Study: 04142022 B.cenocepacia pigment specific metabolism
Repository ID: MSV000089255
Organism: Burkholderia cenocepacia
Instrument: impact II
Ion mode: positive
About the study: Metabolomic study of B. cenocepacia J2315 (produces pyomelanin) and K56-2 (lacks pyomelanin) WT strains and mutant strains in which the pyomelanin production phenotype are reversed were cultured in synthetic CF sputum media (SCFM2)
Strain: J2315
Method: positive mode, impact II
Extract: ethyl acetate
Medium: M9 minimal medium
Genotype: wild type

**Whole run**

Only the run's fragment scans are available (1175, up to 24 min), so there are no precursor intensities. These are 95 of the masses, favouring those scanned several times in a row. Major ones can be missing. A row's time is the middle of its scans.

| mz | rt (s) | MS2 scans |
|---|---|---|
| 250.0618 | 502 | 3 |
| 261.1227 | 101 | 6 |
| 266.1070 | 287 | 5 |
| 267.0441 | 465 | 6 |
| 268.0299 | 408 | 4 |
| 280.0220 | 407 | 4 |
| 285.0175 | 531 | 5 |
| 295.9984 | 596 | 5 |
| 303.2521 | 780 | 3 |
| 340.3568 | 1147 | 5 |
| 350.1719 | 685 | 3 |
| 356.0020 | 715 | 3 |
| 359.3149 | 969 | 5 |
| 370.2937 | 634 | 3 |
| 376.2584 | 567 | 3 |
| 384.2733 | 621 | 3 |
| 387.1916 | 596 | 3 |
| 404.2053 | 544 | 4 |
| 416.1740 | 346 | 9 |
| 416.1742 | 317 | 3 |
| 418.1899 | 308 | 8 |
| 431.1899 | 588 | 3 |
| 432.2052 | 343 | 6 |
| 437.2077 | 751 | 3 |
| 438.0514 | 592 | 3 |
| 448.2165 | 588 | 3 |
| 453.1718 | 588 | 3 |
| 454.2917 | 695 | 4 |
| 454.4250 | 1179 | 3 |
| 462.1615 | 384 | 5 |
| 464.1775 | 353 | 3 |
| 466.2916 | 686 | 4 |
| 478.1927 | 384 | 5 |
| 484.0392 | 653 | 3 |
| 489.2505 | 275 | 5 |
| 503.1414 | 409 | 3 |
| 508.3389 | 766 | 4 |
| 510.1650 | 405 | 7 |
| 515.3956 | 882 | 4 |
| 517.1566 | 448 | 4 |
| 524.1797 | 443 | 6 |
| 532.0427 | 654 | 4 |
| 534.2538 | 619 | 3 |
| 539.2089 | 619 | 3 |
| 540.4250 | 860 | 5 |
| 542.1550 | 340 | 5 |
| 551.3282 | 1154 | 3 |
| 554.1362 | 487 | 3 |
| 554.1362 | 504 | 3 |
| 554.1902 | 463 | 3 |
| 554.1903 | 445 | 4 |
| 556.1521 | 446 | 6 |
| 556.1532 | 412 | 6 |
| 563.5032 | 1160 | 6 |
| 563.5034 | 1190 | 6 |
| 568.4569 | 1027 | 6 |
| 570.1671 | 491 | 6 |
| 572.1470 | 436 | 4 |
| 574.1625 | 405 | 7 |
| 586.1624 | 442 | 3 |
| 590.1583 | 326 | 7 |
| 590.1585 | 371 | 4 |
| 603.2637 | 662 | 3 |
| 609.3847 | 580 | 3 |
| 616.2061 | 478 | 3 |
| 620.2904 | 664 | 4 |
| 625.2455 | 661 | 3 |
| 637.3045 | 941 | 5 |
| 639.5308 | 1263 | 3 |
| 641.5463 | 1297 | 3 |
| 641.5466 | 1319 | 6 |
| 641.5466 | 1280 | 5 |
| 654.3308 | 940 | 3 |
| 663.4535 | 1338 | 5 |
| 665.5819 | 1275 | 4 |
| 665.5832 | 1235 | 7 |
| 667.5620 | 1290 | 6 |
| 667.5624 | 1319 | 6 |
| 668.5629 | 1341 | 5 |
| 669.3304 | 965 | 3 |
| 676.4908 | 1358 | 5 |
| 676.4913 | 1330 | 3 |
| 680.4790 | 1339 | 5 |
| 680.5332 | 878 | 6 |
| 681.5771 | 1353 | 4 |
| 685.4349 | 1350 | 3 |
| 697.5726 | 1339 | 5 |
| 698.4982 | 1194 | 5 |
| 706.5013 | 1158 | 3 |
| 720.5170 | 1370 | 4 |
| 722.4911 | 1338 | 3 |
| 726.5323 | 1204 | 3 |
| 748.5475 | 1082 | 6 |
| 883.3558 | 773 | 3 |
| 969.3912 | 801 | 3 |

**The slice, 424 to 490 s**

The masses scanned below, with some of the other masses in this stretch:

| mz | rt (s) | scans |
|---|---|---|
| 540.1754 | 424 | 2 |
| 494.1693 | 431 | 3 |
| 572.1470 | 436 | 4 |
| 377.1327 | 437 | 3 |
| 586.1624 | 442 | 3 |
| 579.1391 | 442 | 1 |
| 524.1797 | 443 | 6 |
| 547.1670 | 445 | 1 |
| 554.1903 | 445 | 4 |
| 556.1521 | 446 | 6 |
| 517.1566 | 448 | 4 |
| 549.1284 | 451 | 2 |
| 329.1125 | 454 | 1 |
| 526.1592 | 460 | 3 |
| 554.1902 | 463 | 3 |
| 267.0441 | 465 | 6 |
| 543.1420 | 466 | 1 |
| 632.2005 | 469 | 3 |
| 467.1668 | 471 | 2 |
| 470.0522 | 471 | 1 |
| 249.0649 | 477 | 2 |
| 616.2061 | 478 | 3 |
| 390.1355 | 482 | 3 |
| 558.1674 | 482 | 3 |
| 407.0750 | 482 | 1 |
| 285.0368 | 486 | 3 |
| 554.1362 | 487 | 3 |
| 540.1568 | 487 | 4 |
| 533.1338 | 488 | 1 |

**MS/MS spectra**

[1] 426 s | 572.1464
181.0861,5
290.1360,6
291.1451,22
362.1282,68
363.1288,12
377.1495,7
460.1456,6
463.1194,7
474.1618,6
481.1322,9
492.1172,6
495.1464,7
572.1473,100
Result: Tentative formulas, best first: C28H25F3N3O5S+ 0.37.

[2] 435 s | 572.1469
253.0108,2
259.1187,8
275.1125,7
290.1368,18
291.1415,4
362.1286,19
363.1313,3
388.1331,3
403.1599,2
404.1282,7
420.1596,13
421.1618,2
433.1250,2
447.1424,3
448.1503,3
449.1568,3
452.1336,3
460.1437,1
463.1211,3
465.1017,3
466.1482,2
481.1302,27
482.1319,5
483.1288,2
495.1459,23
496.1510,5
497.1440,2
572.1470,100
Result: Tentative formulas, best first: C28H25F3N3O5S+ 0.37.

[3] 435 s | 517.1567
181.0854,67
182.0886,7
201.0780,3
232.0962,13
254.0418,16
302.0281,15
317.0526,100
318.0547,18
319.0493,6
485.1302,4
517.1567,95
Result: Ion C24H29N4O5S2+, likely [M+H]+ of C24H28N4O5S2; structure open. Estimated probability 0.70.
Annotated peaks:
- 517.1567 = C24H29N4O5S2+ (precursor)
- 485.1302 = C23H25N4O4S2+ (loss of CH4O)
- 319.0493 = C13H11N4O4S+
- 302.0281 = C15H12NO2S2+
- 232.0962 = C13H14NO3+
- 181.0854 = C10H13O3+

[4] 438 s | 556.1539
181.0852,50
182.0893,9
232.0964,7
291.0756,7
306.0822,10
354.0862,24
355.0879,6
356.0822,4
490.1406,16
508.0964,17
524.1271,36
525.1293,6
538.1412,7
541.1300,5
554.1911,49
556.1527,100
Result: Precursor loses H2O to 538.1412, CH4O to 524.1271.

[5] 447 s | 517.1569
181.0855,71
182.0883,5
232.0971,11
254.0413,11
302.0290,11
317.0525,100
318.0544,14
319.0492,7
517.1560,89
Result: Ion C24H29N4O5S2+, likely [M+H]+ of C24H28N4O5S2; structure open. Estimated probability 0.70.
Annotated peaks:
- 517.1560 = C24H29N4O5S2+ (precursor)
- 319.0492 = C13H11N4O4S+
- 302.0290 = C15H12NO2S2+
- 254.0413 = C10H12N3OS2+
- 232.0971 = C13H14NO3+
- 181.0855 = C10H13O3+

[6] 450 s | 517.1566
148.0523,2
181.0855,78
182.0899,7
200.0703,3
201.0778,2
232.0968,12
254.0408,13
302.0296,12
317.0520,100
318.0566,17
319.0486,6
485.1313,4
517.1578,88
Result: Ion C24H29N4O5S2+, likely [M+H]+ of C24H28N4O5S2; structure open. Estimated probability 0.70.
Annotated peaks:
- 517.1578 = C24H29N4O5S2+ (precursor)
- 319.0486 = C13H11N4O4S+
- 317.0520 = C14H13N4OS2+
- 302.0296 = C15H12NO2S2+
- 254.0408 = C10H12N3OS2+
- 232.0968 = C13H14NO3+
- 181.0855 = C10H13O3+

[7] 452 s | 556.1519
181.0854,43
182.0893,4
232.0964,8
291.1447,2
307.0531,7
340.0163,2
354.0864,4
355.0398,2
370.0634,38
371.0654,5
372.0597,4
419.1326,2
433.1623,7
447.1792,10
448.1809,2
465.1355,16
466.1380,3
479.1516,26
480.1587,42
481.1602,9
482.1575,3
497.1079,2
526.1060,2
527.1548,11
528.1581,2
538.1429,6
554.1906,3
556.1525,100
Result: No annotation.

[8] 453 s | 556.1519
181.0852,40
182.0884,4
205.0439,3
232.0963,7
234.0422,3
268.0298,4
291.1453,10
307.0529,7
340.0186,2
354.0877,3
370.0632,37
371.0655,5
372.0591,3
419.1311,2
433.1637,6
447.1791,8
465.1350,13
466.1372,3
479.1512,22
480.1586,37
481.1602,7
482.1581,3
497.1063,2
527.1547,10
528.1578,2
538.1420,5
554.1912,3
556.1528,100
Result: Precursor loses H2O to 538.1420.

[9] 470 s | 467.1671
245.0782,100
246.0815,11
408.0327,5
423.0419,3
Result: Ion formula probably C24H28NaO8+. Estimated probability 0.77.
Annotated peaks:
- 245.0782 = C12H14NaO4+

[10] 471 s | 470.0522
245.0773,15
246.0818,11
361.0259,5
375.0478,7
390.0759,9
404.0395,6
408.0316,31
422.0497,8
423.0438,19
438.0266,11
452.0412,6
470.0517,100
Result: Precursor loses H2O to 452.0412, CH4O to 438.0266, CH4S to 422.0497.

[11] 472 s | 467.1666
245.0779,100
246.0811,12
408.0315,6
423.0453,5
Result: Ion formula probably C24H28NaO8+. Estimated probability 0.77.
Annotated peaks:
- 245.0779 = C12H14NaO4+

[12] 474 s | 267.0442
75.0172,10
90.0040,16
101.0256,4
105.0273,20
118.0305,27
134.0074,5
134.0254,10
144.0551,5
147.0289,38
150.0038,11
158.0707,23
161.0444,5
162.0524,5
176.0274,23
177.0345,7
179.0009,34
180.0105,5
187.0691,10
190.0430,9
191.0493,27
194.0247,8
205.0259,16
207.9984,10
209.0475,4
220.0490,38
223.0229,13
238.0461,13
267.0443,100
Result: Not annotated.

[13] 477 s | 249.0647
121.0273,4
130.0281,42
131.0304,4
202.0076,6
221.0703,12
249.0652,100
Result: [M+H]+ of C15H8N2O2: Tryptanthrin, O=C1c2ccccc2-n2c1nc1ccccc1c2=O. Estimated probability 0.95. Class: Diazanaphthalenes.
Structure candidates for C15H8N2O2 [M+H]+, most likely first:
- Tryptanthrin, O=C1c2ccccc2-n2c1nc1ccccc1c2=O, p=95%
- other, p=5%
Annotated peaks:
- 249.0652 = C15H9N2O2+ (precursor)
- 221.0703 = C14H9N2O+ (loss of CO)
- 121.0273 = C7H5O2+

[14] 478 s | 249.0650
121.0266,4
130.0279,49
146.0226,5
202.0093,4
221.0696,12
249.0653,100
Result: [M+H]+ of C15H8N2O2: Tryptanthrin, O=C1c2ccccc2-n2c1nc1ccccc1c2=O. Estimated probability 0.96. Class: Diazanaphthalenes.
Structure candidates for C15H8N2O2 [M+H]+, most likely first:
- Tryptanthrin, O=C1c2ccccc2-n2c1nc1ccccc1c2=O, p=96%
- other, p=4%
Annotated peaks:
- 249.0653 = C15H9N2O2+ (precursor)
- 221.0696 = C14H9N2O+ (loss of CO)

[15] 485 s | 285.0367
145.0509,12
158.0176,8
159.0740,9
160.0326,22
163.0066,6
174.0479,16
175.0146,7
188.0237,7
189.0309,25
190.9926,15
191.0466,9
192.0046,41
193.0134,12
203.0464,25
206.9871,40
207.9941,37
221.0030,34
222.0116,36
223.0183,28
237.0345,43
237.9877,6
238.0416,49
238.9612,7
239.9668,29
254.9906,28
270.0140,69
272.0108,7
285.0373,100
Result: Unknown.

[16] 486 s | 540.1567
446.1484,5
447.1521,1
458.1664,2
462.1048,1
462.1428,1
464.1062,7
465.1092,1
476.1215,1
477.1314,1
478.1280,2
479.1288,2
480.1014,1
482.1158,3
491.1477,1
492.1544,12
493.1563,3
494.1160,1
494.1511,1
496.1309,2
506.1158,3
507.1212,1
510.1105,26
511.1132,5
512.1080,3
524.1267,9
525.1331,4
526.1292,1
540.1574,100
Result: Precursor loses CH4S to 492.1544.

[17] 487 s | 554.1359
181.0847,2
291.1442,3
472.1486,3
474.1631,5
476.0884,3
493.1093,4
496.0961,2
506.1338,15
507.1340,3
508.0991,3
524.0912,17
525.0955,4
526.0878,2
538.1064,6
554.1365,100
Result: Precursor loses CH4S to 506.1338, C6H6 to 476.0884.

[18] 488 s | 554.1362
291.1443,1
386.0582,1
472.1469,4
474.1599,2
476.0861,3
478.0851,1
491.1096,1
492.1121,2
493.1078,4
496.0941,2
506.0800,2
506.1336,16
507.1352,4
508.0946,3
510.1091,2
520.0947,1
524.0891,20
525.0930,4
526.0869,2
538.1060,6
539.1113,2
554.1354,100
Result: Precursor loses C2H6O to 508.0946, CH4S to 506.1336, C6H6 to 476.0861.

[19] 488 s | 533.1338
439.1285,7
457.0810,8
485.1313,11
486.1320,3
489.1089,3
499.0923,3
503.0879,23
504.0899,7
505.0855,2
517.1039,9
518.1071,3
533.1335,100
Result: Precursor ion composition C21H19F2N8O7+; no structure assigned.
Annotated peaks:
- 533.1335 = C21H19F2N8O7+ (precursor)
- 517.1039 = C20H15F2N8O7+ (loss of CH4)
- 503.0879 = C19H13F2N8O7+ (loss of C2H6)
- 499.0923 = C20H13F2N8O6+
- 489.1089 = C19H15F2N8O6+ (loss of C2H4O)
- 457.0810 = C18H11F2N8O5+ (loss of C3H8O2)

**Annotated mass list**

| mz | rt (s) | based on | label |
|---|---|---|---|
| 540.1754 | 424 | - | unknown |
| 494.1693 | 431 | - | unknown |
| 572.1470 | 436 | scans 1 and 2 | unknown |
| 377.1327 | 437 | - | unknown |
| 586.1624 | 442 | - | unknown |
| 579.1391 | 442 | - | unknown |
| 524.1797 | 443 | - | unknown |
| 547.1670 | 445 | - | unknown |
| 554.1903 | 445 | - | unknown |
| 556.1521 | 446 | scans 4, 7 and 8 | unknown |
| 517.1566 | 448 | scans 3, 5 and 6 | probably C24H28N4O5S2 [M+H]+ |
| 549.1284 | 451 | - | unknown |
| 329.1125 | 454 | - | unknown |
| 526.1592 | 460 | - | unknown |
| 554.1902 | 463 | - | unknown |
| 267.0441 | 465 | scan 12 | unknown |
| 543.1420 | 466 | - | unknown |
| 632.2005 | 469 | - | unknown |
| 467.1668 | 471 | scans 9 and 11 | tentatively C24H28NaO8+ |
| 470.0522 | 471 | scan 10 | unknown |
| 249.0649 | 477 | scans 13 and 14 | Tryptanthrin, C15H8N2O2 [M+H]+ |
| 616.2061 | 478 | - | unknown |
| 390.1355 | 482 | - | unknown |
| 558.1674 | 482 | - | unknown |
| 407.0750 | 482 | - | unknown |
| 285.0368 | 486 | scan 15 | unknown |
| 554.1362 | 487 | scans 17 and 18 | unknown |
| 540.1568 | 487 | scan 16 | unknown |
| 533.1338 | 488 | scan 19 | C21H19F2N8O7+ |